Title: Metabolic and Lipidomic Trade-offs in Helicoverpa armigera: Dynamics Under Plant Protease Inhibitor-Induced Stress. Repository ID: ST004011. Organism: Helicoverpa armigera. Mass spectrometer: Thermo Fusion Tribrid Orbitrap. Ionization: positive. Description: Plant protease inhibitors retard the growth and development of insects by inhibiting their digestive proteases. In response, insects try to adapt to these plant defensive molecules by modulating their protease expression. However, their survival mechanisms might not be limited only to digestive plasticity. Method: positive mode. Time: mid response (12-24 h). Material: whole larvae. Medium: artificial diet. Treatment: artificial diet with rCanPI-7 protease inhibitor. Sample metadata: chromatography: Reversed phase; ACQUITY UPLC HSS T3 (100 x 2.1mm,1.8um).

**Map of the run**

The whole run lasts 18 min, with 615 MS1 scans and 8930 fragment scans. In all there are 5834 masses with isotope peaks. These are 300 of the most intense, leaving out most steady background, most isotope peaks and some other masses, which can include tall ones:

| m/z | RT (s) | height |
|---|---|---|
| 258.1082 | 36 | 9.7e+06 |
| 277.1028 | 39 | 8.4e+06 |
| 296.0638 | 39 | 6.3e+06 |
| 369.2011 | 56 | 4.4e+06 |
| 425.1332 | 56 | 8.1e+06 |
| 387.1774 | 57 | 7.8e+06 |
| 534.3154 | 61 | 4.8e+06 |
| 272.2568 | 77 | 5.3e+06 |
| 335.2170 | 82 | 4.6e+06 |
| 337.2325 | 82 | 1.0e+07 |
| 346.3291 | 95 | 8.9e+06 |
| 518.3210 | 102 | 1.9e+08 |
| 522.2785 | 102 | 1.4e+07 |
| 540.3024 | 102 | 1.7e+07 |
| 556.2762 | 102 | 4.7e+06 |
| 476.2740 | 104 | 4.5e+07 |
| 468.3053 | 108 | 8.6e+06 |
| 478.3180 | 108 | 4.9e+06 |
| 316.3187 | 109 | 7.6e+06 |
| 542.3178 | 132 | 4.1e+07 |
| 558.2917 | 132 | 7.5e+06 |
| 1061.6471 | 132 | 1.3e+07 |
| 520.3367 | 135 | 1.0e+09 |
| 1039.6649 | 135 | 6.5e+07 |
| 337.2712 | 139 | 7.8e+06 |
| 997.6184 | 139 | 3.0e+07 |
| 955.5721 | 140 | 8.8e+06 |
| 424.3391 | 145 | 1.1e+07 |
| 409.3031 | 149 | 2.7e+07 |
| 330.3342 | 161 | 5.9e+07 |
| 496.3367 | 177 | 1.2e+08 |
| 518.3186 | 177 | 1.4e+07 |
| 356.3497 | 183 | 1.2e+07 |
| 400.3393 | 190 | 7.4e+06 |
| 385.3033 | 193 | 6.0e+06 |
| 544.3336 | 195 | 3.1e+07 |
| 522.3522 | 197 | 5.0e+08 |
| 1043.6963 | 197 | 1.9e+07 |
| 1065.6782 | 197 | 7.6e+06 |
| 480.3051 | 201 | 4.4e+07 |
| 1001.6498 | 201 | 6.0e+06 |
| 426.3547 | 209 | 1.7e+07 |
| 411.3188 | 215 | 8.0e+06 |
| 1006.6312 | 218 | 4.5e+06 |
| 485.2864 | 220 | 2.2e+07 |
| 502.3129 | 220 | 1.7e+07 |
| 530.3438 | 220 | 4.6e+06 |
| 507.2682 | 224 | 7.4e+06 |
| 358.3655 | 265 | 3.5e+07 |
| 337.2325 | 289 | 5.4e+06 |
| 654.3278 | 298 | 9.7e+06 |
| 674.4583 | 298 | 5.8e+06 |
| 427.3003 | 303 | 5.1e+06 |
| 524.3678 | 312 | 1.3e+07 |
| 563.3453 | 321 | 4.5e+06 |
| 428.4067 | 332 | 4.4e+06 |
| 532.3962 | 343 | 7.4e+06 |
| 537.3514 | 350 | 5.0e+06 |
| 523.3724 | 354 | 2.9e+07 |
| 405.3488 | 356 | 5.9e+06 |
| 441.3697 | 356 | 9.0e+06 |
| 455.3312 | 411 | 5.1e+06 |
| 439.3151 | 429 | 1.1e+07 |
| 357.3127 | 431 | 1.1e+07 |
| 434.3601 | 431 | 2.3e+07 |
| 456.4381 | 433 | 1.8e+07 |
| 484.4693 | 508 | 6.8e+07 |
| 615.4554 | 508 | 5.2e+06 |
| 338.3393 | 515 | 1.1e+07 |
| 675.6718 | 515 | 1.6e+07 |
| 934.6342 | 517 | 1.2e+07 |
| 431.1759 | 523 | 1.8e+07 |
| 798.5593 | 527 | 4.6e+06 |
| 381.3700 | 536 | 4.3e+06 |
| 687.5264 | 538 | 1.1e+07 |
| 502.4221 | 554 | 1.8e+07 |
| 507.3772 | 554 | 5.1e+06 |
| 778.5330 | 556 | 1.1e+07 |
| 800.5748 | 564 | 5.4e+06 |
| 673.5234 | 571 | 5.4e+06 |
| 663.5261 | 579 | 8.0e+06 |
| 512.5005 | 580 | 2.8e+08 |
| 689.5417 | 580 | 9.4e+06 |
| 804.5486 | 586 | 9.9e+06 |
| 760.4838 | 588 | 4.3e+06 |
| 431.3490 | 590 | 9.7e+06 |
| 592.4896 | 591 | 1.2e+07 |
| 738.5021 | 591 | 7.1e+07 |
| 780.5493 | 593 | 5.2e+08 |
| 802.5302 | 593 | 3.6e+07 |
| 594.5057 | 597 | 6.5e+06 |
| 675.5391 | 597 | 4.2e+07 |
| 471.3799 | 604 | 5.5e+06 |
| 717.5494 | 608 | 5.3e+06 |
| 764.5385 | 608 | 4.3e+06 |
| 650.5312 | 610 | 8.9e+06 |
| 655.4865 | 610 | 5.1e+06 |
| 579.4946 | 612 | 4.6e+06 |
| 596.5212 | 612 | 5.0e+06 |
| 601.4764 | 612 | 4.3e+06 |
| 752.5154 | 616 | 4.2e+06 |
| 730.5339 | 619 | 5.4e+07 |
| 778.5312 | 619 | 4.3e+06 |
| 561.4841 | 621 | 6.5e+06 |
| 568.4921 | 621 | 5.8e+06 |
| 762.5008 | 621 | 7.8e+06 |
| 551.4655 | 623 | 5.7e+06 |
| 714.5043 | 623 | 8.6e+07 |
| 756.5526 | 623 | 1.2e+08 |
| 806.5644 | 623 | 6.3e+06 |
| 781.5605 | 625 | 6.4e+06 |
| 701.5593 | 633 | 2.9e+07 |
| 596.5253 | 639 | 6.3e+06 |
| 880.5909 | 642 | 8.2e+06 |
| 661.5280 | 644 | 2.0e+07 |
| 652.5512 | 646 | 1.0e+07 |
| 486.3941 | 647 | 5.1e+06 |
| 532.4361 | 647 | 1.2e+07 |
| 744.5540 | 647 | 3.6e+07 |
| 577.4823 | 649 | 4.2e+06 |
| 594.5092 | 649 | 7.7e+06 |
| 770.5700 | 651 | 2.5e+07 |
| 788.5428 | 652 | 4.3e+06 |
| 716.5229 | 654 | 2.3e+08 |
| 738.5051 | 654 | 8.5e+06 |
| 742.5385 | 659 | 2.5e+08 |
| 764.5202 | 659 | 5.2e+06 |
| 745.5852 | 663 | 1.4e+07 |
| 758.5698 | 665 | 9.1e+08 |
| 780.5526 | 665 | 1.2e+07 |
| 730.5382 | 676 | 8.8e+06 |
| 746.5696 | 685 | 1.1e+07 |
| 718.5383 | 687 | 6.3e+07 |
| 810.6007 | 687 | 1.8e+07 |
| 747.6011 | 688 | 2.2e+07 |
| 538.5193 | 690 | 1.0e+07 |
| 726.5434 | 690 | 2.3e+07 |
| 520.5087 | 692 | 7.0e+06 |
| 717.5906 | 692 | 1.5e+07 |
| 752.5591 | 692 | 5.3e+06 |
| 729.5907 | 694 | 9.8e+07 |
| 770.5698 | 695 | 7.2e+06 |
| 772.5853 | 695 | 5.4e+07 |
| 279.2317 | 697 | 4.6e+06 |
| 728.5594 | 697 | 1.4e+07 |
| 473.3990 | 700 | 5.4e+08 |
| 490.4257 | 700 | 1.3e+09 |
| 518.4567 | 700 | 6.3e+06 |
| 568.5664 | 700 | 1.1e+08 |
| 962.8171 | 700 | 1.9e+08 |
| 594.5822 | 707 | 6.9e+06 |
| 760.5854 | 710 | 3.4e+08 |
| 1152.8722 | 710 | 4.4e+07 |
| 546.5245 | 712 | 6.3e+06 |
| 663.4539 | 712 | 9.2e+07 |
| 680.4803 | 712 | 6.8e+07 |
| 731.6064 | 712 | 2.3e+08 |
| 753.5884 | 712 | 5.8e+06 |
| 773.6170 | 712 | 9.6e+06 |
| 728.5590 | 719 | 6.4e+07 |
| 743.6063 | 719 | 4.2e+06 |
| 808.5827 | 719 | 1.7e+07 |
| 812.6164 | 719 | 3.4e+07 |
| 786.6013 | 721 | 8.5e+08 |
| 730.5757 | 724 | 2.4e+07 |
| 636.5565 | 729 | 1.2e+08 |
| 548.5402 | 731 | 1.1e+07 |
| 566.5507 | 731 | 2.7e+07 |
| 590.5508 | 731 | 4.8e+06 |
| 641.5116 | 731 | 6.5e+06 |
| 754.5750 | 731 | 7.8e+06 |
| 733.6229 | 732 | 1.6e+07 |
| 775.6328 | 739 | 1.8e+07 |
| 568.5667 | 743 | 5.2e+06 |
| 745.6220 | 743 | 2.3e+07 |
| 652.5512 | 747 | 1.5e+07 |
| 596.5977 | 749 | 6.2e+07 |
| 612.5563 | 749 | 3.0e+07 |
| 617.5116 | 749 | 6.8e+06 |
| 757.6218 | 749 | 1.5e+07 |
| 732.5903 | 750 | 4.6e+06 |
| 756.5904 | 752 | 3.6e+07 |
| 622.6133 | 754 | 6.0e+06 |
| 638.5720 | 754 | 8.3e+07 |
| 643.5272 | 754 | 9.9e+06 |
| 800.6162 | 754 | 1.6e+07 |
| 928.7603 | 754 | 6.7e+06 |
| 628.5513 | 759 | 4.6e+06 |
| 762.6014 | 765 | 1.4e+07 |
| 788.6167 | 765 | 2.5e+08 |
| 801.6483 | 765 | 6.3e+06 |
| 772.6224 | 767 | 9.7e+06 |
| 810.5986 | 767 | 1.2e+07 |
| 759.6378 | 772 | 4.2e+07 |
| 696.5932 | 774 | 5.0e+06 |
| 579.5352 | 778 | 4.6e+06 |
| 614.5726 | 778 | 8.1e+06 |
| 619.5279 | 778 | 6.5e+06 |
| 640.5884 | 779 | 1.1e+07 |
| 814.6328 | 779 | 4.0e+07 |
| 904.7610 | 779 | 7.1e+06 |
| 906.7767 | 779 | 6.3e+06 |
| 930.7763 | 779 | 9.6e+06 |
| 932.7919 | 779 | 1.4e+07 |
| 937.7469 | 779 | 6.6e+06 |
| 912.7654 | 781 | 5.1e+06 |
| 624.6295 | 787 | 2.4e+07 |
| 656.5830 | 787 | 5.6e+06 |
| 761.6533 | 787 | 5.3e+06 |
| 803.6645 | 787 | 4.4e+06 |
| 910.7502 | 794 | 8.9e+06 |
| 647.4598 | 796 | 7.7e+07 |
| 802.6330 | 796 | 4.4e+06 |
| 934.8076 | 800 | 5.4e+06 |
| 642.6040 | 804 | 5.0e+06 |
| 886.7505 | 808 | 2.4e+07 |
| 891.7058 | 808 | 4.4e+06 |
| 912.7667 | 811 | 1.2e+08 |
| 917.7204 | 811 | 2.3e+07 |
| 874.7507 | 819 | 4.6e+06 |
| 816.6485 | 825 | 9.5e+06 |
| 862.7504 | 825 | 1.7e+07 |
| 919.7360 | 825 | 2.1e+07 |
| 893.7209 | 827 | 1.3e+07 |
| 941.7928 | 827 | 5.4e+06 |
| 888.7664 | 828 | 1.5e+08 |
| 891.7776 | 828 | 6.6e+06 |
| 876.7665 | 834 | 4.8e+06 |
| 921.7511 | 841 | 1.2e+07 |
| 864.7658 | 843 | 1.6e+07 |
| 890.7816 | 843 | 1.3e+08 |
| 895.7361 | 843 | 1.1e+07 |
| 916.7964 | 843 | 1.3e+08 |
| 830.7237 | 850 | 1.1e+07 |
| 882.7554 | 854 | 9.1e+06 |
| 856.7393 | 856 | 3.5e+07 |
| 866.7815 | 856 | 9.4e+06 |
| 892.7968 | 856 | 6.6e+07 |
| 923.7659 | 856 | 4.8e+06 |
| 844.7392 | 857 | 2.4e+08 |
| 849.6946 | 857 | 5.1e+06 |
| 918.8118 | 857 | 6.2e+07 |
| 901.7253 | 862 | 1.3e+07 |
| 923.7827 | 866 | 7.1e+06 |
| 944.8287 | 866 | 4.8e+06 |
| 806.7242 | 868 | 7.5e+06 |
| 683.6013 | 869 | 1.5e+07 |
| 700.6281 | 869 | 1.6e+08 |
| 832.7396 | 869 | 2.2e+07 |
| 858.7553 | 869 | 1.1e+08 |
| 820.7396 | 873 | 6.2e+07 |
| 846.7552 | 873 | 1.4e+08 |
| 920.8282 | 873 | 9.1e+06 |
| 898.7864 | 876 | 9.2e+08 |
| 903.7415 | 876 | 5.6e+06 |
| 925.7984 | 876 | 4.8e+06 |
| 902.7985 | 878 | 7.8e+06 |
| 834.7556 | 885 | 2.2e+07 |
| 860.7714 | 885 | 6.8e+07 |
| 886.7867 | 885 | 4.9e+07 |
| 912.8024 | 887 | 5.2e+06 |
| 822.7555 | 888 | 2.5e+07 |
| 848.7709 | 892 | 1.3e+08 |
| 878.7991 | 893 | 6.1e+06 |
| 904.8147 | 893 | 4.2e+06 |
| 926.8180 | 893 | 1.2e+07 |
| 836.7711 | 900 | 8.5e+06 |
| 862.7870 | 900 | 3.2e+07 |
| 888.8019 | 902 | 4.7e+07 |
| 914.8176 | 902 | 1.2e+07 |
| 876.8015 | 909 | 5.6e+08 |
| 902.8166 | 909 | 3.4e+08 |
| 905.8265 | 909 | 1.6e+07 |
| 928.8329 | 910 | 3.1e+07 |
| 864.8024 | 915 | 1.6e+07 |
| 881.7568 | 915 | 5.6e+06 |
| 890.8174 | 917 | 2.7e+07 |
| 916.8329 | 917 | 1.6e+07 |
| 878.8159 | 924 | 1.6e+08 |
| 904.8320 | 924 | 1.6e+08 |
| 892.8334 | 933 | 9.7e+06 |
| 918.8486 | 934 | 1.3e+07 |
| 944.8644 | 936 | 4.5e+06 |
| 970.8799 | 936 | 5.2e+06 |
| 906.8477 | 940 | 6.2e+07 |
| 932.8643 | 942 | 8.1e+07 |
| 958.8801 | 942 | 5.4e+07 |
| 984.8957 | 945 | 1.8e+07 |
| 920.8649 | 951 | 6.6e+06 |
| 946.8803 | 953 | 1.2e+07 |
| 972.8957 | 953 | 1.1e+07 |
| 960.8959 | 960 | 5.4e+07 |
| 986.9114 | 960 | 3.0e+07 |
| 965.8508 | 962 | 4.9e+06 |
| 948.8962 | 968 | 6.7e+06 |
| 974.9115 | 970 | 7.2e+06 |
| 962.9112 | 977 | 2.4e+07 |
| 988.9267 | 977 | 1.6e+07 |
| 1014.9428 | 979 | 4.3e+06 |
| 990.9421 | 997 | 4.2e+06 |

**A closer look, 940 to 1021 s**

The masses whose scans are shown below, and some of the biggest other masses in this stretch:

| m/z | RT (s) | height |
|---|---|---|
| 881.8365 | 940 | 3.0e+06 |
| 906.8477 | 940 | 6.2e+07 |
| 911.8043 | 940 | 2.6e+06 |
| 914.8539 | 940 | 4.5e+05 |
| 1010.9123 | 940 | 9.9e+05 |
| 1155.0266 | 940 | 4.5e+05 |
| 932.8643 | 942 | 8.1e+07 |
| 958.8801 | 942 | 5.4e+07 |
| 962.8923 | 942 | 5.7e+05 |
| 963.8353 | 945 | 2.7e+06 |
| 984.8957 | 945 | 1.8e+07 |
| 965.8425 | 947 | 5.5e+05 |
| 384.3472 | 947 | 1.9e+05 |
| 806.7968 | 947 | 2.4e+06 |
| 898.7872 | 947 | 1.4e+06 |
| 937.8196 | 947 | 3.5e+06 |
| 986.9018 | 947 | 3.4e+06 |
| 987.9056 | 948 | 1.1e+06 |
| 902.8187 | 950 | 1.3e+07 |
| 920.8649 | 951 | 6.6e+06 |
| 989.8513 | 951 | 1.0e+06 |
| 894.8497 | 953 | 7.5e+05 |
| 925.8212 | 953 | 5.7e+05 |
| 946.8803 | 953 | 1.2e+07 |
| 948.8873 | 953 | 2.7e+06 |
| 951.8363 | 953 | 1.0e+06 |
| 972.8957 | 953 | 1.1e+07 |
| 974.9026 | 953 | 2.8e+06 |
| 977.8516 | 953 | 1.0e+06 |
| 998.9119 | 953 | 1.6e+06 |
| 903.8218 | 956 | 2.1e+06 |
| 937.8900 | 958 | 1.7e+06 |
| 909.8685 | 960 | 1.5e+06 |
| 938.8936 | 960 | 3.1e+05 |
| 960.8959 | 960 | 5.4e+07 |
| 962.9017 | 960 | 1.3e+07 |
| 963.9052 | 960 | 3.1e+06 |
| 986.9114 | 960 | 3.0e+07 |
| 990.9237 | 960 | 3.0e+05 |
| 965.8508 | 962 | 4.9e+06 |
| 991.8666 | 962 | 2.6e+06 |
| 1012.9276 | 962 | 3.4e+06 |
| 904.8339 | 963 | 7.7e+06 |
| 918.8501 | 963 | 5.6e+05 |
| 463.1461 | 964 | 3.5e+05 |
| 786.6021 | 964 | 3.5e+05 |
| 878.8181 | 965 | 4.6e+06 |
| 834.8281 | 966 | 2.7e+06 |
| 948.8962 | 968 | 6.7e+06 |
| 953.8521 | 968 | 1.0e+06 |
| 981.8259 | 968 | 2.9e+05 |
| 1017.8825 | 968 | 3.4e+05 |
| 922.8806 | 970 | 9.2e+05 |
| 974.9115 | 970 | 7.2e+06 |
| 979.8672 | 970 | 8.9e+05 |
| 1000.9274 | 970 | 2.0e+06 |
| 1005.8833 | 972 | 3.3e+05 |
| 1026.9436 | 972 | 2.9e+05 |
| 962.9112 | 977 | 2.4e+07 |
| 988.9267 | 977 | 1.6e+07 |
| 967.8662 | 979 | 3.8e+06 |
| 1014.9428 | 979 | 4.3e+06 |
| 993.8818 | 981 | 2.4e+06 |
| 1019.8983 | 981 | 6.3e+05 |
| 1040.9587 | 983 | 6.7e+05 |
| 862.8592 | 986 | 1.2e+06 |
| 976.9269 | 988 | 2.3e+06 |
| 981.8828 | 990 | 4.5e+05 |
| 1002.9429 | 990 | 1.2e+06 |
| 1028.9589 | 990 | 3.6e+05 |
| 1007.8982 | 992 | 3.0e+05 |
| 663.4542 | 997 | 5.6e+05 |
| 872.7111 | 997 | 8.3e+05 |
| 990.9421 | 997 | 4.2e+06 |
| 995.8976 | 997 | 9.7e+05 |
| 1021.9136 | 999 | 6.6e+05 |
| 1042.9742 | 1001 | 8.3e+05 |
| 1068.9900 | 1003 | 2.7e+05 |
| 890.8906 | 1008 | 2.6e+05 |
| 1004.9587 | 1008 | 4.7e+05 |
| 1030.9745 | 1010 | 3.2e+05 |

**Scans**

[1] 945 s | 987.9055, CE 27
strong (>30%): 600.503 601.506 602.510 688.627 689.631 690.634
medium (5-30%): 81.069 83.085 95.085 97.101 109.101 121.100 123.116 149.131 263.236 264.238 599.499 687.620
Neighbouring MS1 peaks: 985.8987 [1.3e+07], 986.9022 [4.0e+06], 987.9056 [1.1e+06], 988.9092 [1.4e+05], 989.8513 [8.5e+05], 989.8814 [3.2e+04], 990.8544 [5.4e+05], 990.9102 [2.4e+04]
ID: Composition C62H119N2O6+; not identified further. Another ion of the same compound would help confirm this. (p = 0.97).
Fragment ions: 81.069 C6H9+; 83.085 C6H11+; 95.085 C7H11+; 97.101 C7H13+; 109.101 C8H13+; 121.100 C9H13+; 123.116 C9H15+; 149.131 C11H17+; 263.236 C18H31O+; 599.499 C34H67N2O6+; 602.510 C38H68NO4+; 689.631 C40H85N2O6+; 690.634 C44H84NO4+

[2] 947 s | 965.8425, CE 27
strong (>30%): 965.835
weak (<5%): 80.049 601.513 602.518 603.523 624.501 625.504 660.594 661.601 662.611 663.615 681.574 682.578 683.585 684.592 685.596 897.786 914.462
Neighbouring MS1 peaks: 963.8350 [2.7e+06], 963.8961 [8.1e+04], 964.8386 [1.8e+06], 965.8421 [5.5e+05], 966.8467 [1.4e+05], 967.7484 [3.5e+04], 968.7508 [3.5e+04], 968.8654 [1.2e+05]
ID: By mass alone: 80.049 C5H6N+.

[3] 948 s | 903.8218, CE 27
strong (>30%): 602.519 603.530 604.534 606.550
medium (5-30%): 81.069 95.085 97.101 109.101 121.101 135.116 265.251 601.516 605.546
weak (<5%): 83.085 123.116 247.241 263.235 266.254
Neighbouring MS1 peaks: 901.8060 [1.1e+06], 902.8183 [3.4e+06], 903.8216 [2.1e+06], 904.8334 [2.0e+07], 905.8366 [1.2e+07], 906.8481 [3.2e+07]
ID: Tentative composition C57H108NO6+.

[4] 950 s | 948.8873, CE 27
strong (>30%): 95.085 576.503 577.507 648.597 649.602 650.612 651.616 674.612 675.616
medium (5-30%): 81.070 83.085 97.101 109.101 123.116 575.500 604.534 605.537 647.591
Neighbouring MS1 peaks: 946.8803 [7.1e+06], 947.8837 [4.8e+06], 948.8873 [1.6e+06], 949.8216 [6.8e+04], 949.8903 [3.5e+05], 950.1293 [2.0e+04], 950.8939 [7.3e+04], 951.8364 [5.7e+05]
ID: Composition C60H116NO6+; not identified further. (p = 0.92) Likely class: Glycerolipids. The selected precursor is its M+2 isotope peak.

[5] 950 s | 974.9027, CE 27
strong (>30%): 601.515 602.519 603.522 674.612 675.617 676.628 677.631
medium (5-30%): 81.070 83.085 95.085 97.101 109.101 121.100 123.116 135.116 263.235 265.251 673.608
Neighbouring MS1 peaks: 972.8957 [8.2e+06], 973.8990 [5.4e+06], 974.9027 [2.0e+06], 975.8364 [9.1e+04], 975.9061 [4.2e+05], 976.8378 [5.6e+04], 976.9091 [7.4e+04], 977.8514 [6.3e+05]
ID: Composition C62H118NO6+; not identified further. (p = 0.90) Likely class: Glycerolipids. The selected precursor is its M+2 isotope peak.

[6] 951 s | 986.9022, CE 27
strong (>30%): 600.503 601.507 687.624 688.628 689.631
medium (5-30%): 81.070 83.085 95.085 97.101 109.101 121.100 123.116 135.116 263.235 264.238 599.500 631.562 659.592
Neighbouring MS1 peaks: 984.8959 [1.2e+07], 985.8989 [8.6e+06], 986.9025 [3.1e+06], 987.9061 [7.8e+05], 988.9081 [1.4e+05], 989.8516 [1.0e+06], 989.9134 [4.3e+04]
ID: By mass alone: 135.116 C10H15+, 123.116 C9H15+, 121.100 C9H13+, 109.101 C8H13+, 97.101 C7H13+, 95.085 C7H11+, 83.085 C6H11+, 81.070 C6H9+. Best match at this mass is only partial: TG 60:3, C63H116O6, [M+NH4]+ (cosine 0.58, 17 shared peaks).

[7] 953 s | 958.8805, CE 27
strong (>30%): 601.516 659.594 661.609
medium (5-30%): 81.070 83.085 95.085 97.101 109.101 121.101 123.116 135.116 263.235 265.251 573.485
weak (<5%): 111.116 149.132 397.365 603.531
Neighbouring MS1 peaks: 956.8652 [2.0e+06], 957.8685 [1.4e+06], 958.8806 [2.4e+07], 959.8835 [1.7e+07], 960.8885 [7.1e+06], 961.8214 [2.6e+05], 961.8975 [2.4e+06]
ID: Lipid: TG 58:3 (C61H112O6, [M+NH4]+).
Fragment ions: 81.070 C6H9+; 83.085 C6H11+; 95.085 C7H11+; 97.101 C7H13+; 109.101 C8H13+; 121.101 C9H13+; 123.116 C9H15+; 135.116 C10H15+; 263.235 C18H31O+; 265.251 C18H33O+; 397.365 C25H49O3+; 573.485 C37H65O4+; 601.516 C39H69O4+; 603.531 C39H71O4+; 659.594 C43H79O4+; 661.609 C43H81O4+

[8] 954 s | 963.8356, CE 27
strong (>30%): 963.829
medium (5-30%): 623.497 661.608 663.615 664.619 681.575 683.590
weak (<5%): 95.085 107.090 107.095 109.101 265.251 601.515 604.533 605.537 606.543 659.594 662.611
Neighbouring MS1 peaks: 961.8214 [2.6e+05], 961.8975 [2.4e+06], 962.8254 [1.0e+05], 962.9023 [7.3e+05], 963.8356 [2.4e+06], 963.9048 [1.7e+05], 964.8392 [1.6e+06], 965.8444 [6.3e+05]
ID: Comes out with scan 7, and together they fit one molecule, C61H112O6, as [M+NH4]+ there and [M+Na]+ here. So this ion is probably C61H112NaO6+.
Fragment ions: 95.085 C7H11+; 109.101 C8H13+; 623.497 C39H68NaO4+; 963.829 precursor

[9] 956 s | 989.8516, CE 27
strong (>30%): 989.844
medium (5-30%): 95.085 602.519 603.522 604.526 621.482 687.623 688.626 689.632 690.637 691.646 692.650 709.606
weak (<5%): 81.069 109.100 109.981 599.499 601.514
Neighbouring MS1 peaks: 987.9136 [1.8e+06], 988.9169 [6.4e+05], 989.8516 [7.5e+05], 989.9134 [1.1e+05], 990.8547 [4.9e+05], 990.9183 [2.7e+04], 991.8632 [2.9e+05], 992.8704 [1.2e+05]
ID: C63H114NaO6+; most likely C63H114O6 as [M+Na]+. No structure assigned. (p = 0.85). Likely class: Glycerolipids.
Fragment ions: 81.069 C6H9+; 95.085 C7H11+; 109.100 C8H13+; 621.482 C39H66NaO4+; 689.632 C43H86NaO4+; 989.844 precursor

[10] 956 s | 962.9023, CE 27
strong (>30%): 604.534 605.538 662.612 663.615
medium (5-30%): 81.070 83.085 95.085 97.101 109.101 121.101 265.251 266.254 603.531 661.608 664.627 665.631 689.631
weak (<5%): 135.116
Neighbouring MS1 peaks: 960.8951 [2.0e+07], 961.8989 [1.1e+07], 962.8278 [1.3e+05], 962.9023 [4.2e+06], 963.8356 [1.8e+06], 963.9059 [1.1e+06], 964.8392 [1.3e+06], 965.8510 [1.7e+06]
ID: Composition C61H118NO6+; not identified further. (p = 0.94) Likely class: Glycerolipids. The selected precursor is its M+2 isotope peak.

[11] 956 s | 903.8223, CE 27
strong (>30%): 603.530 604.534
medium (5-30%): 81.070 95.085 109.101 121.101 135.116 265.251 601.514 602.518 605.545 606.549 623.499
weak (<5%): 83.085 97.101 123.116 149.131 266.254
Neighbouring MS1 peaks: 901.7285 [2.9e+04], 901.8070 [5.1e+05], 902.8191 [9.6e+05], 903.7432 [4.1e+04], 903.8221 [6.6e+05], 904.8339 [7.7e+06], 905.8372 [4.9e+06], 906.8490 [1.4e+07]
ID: Tentative composition C57H108NO6+.

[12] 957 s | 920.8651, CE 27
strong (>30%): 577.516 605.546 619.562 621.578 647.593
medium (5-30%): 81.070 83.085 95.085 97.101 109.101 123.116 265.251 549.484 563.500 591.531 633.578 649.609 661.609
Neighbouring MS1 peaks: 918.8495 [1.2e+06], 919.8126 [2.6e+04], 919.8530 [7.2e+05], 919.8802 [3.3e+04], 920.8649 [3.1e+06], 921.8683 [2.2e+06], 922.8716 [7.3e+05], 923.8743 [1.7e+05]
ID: Level 3: TG 55:1 | C58H110O6 | [M+NH4]+.
Fragment ions: 81.070 C6H9+; 83.085 C6H11+; 95.085 C7H11+; 97.101 C7H13+; 109.101 C8H13+; 123.116 C9H15+; 265.251 C18H33O+; 549.484 C35H65O4+; 563.500 C36H67O4+; 577.516 C37H69O4+; 591.531 C38H71O4+; 605.546 C39H73O4+; 619.562 C40H75O4+; 621.578 C40H77O4+; 633.578 C41H77O4+; 647.593 C42H79O4+; 649.609 C42H81O4+; 661.609 C43H81O4+

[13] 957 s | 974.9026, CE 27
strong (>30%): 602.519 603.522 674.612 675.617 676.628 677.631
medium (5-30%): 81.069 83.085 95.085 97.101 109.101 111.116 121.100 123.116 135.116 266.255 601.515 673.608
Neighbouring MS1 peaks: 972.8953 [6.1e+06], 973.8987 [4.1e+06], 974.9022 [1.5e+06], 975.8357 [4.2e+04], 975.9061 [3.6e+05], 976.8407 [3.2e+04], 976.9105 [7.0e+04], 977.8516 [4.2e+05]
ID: Composition C62H118NO6+; not identified further. (p = 0.94) Likely class: Glycerolipids. The selected precursor is its M+2 isotope peak.

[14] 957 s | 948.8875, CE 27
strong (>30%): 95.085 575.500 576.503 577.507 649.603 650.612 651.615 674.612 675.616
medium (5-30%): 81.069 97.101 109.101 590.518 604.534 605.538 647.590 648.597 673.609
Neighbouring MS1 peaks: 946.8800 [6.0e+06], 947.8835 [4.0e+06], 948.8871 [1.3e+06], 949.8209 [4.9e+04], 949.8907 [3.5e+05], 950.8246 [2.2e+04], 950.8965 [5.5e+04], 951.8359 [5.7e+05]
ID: Composition C60H118NO6+; not identified further. (p = 0.95). Likely class: Glycerolipids. This scan alone may not settle the call.
Fragment ions: 81.069 C6H9+; 95.085 C7H11+; 97.101 C7H13+; 109.101 C8H13+; 647.590 C42H79O4+

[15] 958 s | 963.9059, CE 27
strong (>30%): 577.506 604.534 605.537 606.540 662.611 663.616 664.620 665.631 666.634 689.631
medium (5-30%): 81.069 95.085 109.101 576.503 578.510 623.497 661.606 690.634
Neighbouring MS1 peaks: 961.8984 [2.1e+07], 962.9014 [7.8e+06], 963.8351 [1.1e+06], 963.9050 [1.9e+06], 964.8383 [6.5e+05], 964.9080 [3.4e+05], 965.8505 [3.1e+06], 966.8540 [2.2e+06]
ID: Composition C60H119N2O6+; not identified further. Another ion of the same compound would help confirm this. (p = 0.93).
Fragment ions: 81.069 C6H9+; 95.085 C7H11+; 109.101 C8H13+; 578.510 C36H68NO4+; 606.540 C38H72NO4+; 664.620 C42H82NO4+; 666.634 C42H84NO4+; 689.631 C40H85N2O6+; 690.634 C44H84NO4+

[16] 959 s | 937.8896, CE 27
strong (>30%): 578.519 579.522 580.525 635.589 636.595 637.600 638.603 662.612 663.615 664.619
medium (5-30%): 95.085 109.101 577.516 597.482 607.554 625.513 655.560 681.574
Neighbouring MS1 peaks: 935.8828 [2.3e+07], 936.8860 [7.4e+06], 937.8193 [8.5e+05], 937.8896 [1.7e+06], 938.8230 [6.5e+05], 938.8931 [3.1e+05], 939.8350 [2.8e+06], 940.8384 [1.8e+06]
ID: Composition C58H117N2O6+; not identified further. Another ion of the same compound would help confirm this. (p = 0.97).
Fragment ions: 95.085 C7H11+; 109.101 C8H13+; 577.516 C32H69N2O6+; 580.525 C36H70NO4+; 635.589 C41H79O4+; 638.603 C40H80NO4+; 655.560 C38H75N2O6+; 664.619 C42H82NO4+

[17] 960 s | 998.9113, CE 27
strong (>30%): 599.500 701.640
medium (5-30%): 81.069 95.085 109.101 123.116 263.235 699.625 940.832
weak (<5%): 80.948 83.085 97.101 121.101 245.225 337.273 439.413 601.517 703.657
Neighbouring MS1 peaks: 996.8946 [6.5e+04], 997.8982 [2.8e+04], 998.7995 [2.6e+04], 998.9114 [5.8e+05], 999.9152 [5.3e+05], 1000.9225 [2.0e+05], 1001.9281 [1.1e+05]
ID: Level 3: TG 61:4 | C64H116O6 | [M+NH4]+.
Fragment ions: 81.069 C6H9+; 95.085 C7H11+; 97.101 C7H13+; 109.101 C8H13+; 121.101 C9H13+; 123.116 C9H15+; 245.225 C18H29+; 263.235 C18H31O+; 337.273 C21H37O3+; 439.413 C28H55O3+; 599.500 C39H67O4+; 601.517 C39H69O4+; 699.625 C46H83O4+; 701.640 C46H85O4+; 703.657 C46H87O4+; 940.832 C60H110NO6+ (loss of C4H10)

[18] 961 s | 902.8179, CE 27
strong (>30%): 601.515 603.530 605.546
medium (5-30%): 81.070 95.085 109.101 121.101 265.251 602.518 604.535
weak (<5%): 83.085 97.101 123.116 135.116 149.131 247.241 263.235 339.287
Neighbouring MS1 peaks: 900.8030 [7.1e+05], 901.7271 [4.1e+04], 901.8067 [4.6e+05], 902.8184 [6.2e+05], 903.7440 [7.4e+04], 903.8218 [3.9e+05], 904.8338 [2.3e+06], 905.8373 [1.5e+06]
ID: Level 3: TG 54:3 | C57H104O6 | [M+NH4]+. Only the total of carbons and double bonds is known.
Fragment ions: 81.070 C6H9+; 83.085 C6H11+; 95.085 C7H11+; 97.101 C7H13+; 109.101 C8H13+; 121.101 C9H13+; 265.251 C18H33O+; 601.515 C39H69O4+; 603.530 C39H71O4+; 605.546 C39H73O4+

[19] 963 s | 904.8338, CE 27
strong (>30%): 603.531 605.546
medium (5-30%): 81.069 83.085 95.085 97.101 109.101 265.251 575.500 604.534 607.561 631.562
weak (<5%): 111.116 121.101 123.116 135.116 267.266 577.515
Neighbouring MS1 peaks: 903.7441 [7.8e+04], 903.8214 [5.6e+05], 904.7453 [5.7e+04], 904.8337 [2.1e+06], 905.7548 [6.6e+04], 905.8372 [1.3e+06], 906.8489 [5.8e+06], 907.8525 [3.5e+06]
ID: triacylglycerol; TG 54:2; C57H106O6; [M+NH4]+.
Fragment ions: 81.069 C6H9+; 83.085 C6H11+; 95.085 C7H11+; 97.101 C7H13+; 109.101 C8H13+; 123.116 C9H15+; 135.116 C10H15+; 265.251 C18H33O+; 575.500 C37H67O4+; 577.515 C37H69O4+; 603.531 C39H71O4+; 605.546 C39H73O4+; 607.561 C39H75O4+; 631.562 C41H75O4+

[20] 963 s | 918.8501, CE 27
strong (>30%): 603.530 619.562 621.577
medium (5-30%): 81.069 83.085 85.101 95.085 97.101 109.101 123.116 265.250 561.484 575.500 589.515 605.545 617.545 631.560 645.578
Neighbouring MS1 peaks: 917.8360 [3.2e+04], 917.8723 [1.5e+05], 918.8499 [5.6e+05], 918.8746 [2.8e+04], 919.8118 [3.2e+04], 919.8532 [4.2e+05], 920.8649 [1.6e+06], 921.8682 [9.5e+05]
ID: [M+NH4]+ of TG 55:2, C58H108O6 (rule-based lipid annotation).
Fragment ions: 81.069 C6H9+; 83.085 C6H11+; 85.101 C6H13+; 95.085 C7H11+; 97.101 C7H13+; 109.101 C8H13+; 123.116 C9H15+; 265.250 C18H33O+; 561.484 C36H65O4+; 575.500 C37H67O4+; 589.515 C38H69O4+; 603.530 C39H71O4+; 605.545 C39H73O4+; 617.545 C40H73O4+; 619.562 C40H75O4+; 621.577 C40H77O4+; 631.560 C41H75O4+; 645.578 C42H77O4+

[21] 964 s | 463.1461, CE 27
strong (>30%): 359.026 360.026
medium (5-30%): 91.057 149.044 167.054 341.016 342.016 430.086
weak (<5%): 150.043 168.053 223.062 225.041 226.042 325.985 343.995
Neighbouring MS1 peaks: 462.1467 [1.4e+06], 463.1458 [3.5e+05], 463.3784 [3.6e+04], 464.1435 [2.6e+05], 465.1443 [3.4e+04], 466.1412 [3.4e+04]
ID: Ion C22H17F2N8O2+; neutral C22H16F2N8O2, RDBE 18; structure open.
Fragment ions: 149.044 C6H5N4O+

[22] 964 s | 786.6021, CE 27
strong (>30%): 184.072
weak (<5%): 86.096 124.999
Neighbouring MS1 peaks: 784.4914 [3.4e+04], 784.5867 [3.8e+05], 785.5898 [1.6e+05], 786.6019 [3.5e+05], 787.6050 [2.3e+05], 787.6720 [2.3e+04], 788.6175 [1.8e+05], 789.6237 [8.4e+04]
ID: Composition C44H85NO8P+; not identified further. (p = 1.00).
Fragment ions: 184.072 C5H15NO4P+

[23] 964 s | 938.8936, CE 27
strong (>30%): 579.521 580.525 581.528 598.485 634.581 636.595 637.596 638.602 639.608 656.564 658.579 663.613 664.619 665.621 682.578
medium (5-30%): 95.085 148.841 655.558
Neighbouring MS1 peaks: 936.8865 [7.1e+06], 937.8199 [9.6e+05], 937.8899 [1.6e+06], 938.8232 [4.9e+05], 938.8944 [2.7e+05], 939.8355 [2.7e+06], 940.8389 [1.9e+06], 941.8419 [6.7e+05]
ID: By mass alone: 95.085 C7H11+. The spectrum may be mixed.

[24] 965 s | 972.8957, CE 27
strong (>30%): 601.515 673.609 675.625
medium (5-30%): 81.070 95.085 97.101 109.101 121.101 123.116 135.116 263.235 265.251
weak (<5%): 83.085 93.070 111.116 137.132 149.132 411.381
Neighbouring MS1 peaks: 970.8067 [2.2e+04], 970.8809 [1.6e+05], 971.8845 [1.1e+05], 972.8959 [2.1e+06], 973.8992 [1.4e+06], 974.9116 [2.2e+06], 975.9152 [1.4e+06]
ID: Lipid: TG 59:3 (C62H114O6, [M+NH4]+).
Fragment ions: 81.070 C6H9+; 95.085 C7H11+; 97.101 C7H13+; 109.101 C8H13+; 111.116 C8H15+; 121.101 C9H13+; 123.116 C9H15+; 135.116 C10H15+; 137.132 C10H17+; 149.132 C11H17+; 263.235 C18H31O+; 265.251 C18H33O+; 601.515 C39H69O4+; 673.609 C44H81O4+; 675.625 C44H83O4+

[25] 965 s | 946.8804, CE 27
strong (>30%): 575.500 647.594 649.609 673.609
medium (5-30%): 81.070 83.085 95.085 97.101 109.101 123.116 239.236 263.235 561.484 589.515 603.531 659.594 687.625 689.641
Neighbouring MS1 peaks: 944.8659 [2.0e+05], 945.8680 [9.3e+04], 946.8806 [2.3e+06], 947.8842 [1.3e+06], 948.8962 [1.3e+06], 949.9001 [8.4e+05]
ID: [M+NH4]+ of TG 57:2, C60H112O6 (rule-based lipid annotation).
Fragment ions: 81.070 C6H9+; 83.085 C6H11+; 95.085 C7H11+; 97.101 C7H13+; 109.101 C8H13+; 123.116 C9H15+; 239.236 C16H31O+; 263.235 C18H31O+; 561.484 C36H65O4+; 575.500 C37H67O4+; 589.515 C38H69O4+; 603.531 C39H71O4+; 647.594 C42H79O4+; 649.609 C42H81O4+; 659.594 C43H79O4+; 673.609 C44H81O4+; 687.625 C45H83O4+; 689.641 C45H85O4+

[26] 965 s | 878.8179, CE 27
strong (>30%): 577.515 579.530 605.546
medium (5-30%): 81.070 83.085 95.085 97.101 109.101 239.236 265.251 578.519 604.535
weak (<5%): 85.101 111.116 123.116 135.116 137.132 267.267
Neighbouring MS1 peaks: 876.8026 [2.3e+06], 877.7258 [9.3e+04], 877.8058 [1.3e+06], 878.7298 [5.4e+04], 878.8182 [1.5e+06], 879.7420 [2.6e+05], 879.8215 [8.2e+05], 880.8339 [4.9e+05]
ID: [M+NH4]+ of TG 52:1, C55H104O6 (rule-based lipid annotation).
Fragment ions: 81.070 C6H9+; 83.085 C6H11+; 85.101 C6H13+; 95.085 C7H11+; 97.101 C7H13+; 109.101 C8H13+; 123.116 C9H15+; 137.132 C10H17+; 239.236 C16H31O+; 265.251 C18H33O+; 267.267 C18H35O+; 577.515 C37H69O4+; 579.530 C37H71O4+; 605.546 C39H73O4+

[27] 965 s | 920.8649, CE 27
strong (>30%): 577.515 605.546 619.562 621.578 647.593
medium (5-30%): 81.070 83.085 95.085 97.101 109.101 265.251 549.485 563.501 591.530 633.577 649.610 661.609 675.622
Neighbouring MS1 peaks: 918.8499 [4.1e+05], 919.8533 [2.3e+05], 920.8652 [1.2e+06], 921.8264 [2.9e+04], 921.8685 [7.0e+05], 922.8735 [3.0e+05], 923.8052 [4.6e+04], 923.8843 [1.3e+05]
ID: triacylglycerol; TG 55:1; C58H110O6; [M+NH4]+.
Fragment ions: 81.070 C6H9+; 83.085 C6H11+; 95.085 C7H11+; 97.101 C7H13+; 109.101 C8H13+; 265.251 C18H33O+; 549.485 C35H65O4+; 563.501 C36H67O4+; 577.515 C37H69O4+; 591.530 C38H71O4+; 605.546 C39H73O4+; 619.562 C40H75O4+; 621.578 C40H77O4+; 633.577 C41H77O4+; 647.593 C42H79O4+; 649.610 C42H81O4+; 661.609 C43H81O4+; 675.622 C44H83O4+

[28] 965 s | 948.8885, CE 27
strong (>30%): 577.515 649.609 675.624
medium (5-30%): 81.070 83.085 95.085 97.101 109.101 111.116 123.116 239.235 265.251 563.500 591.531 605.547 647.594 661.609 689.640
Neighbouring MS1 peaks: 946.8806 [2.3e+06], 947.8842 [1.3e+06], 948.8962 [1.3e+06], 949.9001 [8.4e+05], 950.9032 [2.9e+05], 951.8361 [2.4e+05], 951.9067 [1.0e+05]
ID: Tentative composition C60H118NO6+.
Fragment ions: 81.070 C6H9+; 83.085 C6H11+; 95.085 C7H11+; 97.101 C7H13+; 109.101 C8H13+; 111.116 C8H15+; 123.116 C9H15+; 239.235 C16H31O+; 265.251 C18H33O+; 563.500 C36H67O4+; 577.515 C37H69O4+; 591.531 C38H71O4+; 605.547 C39H73O4+; 647.594 C42H79O4+; 649.609 C42H81O4+; 661.609 C43H81O4+; 675.624 C44H83O4+; 689.640 C45H85O4+

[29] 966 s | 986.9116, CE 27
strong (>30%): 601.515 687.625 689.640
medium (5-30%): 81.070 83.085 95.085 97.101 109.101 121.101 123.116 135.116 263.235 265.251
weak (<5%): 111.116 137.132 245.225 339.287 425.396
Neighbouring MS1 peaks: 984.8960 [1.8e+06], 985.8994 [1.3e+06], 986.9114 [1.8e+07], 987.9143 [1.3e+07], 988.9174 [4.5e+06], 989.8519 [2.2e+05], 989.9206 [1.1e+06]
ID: Level 3: TG 60:3 | C63H116O6 | [M+NH4]+.
Fragment ions: 81.070 C6H9+; 83.085 C6H11+; 95.085 C7H11+; 97.101 C7H13+; 109.101 C8H13+; 121.101 C9H13+; 123.116 C9H15+; 135.116 C10H15+; 263.235 C18H31O+; 265.251 C18H33O+; 425.396 C27H53O3+; 601.515 C39H69O4+; 687.625 C45H83O4+; 689.640 C45H85O4+

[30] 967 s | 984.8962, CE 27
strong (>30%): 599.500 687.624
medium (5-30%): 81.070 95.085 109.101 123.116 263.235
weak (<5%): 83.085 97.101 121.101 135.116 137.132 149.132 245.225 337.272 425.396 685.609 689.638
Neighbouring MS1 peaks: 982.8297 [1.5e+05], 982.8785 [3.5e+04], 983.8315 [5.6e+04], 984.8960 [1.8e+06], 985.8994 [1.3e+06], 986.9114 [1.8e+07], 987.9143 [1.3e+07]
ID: Level 3: TG 60:4 | C63H114O6 | [M+NH4]+.
Fragment ions: 81.070 C6H9+; 95.085 C7H11+; 109.101 C8H13+; 123.116 C9H15+; 263.235 C18H31O+; 425.396 C27H53O3+; 599.500 C39H67O4+; 687.624 C45H83O4+; 689.638 C45H85O4+

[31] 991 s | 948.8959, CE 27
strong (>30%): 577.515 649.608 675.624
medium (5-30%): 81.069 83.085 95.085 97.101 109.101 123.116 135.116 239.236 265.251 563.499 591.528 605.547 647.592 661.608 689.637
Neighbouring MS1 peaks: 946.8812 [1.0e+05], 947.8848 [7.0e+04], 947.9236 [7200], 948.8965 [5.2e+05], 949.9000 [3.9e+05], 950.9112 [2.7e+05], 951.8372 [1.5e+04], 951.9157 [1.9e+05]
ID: [M+NH4]+ of TG 57:1, C60H114O6 (rule-based lipid annotation).
Fragment ions: 81.069 C6H9+; 83.085 C6H11+; 95.085 C7H11+; 97.101 C7H13+; 109.101 C8H13+; 123.116 C9H15+; 135.116 C10H15+; 239.236 C16H31O+; 265.251 C18H33O+; 563.499 C36H67O4+; 577.515 C37H69O4+; 591.528 C38H71O4+; 605.547 C39H73O4+; 647.592 C42H79O4+; 649.608 C42H81O4+; 661.608 C43H81O4+; 675.624 C44H83O4+; 689.637 C45H85O4+

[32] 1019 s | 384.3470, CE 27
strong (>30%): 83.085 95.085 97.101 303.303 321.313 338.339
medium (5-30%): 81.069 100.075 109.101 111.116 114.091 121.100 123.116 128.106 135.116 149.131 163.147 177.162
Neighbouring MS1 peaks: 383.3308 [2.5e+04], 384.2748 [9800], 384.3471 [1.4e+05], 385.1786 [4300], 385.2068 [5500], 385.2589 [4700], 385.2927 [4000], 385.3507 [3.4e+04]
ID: C23H46NO3+; most likely C23H45NO3 as [M+H]+. No structure assigned. (p = 0.92).
Fragment ions: 81.069 C6H9+; 83.085 C6H11+; 95.085 C7H11+; 97.101 C7H13+; 100.075 C5H10NO+; 109.101 C8H13+; 111.116 C8H15+; 114.091 C6H12NO+; 121.100 C9H13+; 123.116 C9H15+; 128.106 C7H14NO+; 135.116 C10H15+; 149.131 C11H17+; 163.147 C12H19+; 177.162 C13H21+; 303.303 C22H39+; 321.313 C22H41O+ (loss of CH5NO2); 338.339 C22H44NO+ (loss of CH2O2)

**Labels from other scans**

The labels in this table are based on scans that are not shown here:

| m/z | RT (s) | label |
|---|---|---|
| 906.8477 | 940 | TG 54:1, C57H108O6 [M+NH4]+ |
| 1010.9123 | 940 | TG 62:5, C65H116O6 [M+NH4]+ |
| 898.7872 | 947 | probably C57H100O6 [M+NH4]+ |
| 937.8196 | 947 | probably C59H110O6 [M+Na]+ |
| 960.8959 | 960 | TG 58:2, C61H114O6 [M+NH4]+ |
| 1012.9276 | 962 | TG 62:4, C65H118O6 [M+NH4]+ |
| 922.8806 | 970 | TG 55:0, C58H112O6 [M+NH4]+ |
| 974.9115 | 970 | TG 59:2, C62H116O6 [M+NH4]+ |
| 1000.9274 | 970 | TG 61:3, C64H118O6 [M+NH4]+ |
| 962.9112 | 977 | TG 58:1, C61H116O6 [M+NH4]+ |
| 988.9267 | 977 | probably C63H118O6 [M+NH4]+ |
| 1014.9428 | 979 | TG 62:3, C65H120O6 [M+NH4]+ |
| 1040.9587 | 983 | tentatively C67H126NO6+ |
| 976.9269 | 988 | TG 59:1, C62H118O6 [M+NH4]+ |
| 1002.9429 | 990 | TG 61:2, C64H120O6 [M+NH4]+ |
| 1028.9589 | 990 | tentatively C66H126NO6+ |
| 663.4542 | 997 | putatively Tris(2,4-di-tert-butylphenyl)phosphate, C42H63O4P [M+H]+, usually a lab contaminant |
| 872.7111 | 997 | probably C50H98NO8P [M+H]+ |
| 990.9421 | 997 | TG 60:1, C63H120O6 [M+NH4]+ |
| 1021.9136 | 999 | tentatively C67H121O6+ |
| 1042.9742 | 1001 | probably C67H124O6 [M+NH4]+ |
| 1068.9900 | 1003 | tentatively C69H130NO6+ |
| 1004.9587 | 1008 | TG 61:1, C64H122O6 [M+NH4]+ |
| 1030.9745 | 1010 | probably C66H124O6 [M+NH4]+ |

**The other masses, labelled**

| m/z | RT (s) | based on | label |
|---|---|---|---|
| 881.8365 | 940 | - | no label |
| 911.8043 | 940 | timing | probably [M+Na]+ of the molecule that gives 906.8477 (TG 54:1) |
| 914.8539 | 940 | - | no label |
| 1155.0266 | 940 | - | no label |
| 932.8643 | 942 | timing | probably [M+NH4]+ of the molecule that gives 937.8196 (C59H110O6) |
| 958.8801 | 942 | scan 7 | TG 58:3, C61H112O6 [M+NH4]+ |
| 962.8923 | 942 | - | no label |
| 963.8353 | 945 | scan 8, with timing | probably [M+Na]+ of the molecule that gives 958.8801 (TG 58:3) |
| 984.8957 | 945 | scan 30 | TG 60:4, C63H114O6 [M+NH4]+ |
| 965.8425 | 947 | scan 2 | no label |
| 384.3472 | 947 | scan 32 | probably C23H45NO3 [M+H]+ |
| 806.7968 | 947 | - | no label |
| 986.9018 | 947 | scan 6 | no label |
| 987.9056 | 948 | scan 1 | probably C62H119N2O6+ |
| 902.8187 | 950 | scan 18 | TG 54:3, C57H104O6 [M+NH4]+ |
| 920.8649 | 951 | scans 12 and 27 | TG 55:1, C58H110O6 [M+NH4]+ |
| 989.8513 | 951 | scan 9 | probably C63H114O6 [M+Na]+ |
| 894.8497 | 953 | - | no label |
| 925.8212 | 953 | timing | probably [M+Na]+ of the molecule that gives 920.8649 (TG 55:1) |
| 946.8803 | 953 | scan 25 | TG 57:2, C60H112O6 [M+NH4]+ |
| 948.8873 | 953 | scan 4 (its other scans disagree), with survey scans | probably an isotope peak of 946.8803 |
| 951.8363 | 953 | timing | probably [M+Na]+ of the molecule that gives 946.8803 (TG 57:2) |
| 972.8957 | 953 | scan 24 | TG 59:3, C62H114O6 [M+NH4]+ |
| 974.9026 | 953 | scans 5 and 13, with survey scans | probably an isotope peak of 972.8957 |
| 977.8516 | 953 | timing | probably [M+Na]+ of the molecule that gives 972.8957 (TG 59:3) |
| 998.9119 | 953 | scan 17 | TG 61:4, C64H116O6 [M+NH4]+ |
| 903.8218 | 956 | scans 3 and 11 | perhaps an isotope peak of C57H108NO6+ |
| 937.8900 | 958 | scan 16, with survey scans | probably an isotope peak of 934.8799, and not the ion that its scan alone suggests |
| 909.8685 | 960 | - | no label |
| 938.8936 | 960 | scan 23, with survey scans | probably an isotope peak of 934.8799 |
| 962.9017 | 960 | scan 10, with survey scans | probably an isotope peak of 960.8959 |
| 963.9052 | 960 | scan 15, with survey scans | probably an isotope peak of 960.8959, and not the ion that its scan alone suggests |
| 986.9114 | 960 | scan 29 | TG 60:3, C63H116O6 [M+NH4]+ |
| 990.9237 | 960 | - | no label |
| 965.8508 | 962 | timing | probably [M+Na]+ of the molecule that gives 960.8959 (TG 58:2) |
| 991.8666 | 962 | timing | probably [M+Na]+ of the molecule that gives 986.9114 (TG 60:3) |
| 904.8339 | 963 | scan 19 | TG 54:2, C57H106O6 [M+NH4]+ |
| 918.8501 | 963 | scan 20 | TG 55:2, C58H108O6 [M+NH4]+ |
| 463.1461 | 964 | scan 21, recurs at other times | C22H17F2N8O2+ (perhaps background, or a peak's tail) |
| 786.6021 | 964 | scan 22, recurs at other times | C44H85NO8P+ (perhaps background, or a peak's tail) |
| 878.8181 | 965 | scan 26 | TG 52:1, C55H104O6 [M+NH4]+ |
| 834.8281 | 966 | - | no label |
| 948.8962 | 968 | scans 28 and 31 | TG 57:1, C60H114O6 [M+NH4]+ |
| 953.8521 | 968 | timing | probably [M+Na]+ of the molecule that gives 948.8962 (TG 57:1) |
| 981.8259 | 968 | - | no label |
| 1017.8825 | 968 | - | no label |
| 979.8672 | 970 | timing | probably [M+Na]+ of the molecule that gives 974.9115 (TG 59:2) |
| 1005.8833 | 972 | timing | probably [M+Na]+ of the molecule that gives 1000.9274 (TG 61:3) |
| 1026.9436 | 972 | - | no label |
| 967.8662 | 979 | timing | probably [M+Na]+ of the molecule that gives 962.9112 (TG 58:1) |
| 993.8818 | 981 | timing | probably [M+Na]+ of the molecule that gives 988.9267 (C63H118O6) |
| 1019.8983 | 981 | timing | probably [M+Na]+ of the molecule that gives 1014.9428 (TG 62:3) |
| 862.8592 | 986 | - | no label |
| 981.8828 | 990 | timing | probably [M+Na]+ of the molecule that gives 976.9269 (TG 59:1) |
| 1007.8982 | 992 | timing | probably [M+Na]+ of the molecule that gives 1002.9429 (TG 61:2) |
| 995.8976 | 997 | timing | probably [M+Na]+ of the molecule that gives 990.9421 (TG 60:1) |
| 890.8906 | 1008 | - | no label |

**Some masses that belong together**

- At 940 s, 2 masses probably come from one molecule, TG 54:1 (C57H108O6): 906.8477 [M+NH4]+ and 911.8043 [M+Na]+.
- At 942 s, 2 masses probably come from one molecule, TG 58:3 (C61H112O6): 958.8801 [M+NH4]+ and 963.8353 [M+Na]+.
- At 947 s, 2 masses probably come from one molecule, C59H110O6: 937.8196 [M+Na]+ and 932.8643 [M+NH4]+.
- At 951 s, 2 masses probably come from one molecule, TG 55:1 (C58H110O6): 920.8649 [M+NH4]+ and 925.8212 [M+Na]+.
- At 953 s, 2 masses probably come from one molecule, TG 57:2 (C60H112O6): 946.8803 [M+NH4]+ and 951.8363 [M+Na]+.
- At 953 s, 2 masses probably come from one molecule, TG 59:3 (C62H114O6): 972.8957 [M+NH4]+ and 977.8516 [M+Na]+.
- At 960 s, 2 masses probably come from one molecule, TG 60:3 (C63H116O6): 986.9114 [M+NH4]+ and 991.8666 [M+Na]+.
- At 960 s, 2 masses probably come from one molecule, TG 58:2 (C61H114O6): 960.8959 [M+NH4]+ and 965.8508 [M+Na]+.
- At 968 s, 2 masses probably come from one molecule, TG 57:1 (C60H114O6): 948.8962 [M+NH4]+ and 953.8521 [M+Na]+.
- At 970 s, 2 masses probably come from one molecule, TG 59:2 (C62H116O6): 974.9115 [M+NH4]+ and 979.8672 [M+Na]+.
- At 970 s, 2 masses probably come from one molecule, TG 61:3 (C64H118O6): 1000.9274 [M+NH4]+ and 1005.8833 [M+Na]+.
- At 977 s, 2 masses probably come from one molecule, TG 58:1 (C61H116O6): 962.9112 [M+NH4]+ and 967.8662 [M+Na]+.
- At 977 s, 2 masses probably come from one molecule, C63H118O6: 988.9267 [M+NH4]+ and 993.8818 [M+Na]+.
- At 979 s, 2 masses probably come from one molecule, TG 62:3 (C65H120O6): 1014.9428 [M+NH4]+ and 1019.8983 [M+Na]+.
- At 988 s, 2 masses probably come from one molecule, TG 59:1 (C62H118O6): 976.9269 [M+NH4]+ and 981.8828 [M+Na]+.
- At 990 s, 2 masses probably come from one molecule, TG 61:2 (C64H120O6): 1002.9429 [M+NH4]+ and 1007.8982 [M+Na]+.
- At 997 s, 2 masses probably come from one molecule, TG 60:1 (C63H120O6): 990.9421 [M+NH4]+ and 995.8976 [M+Na]+.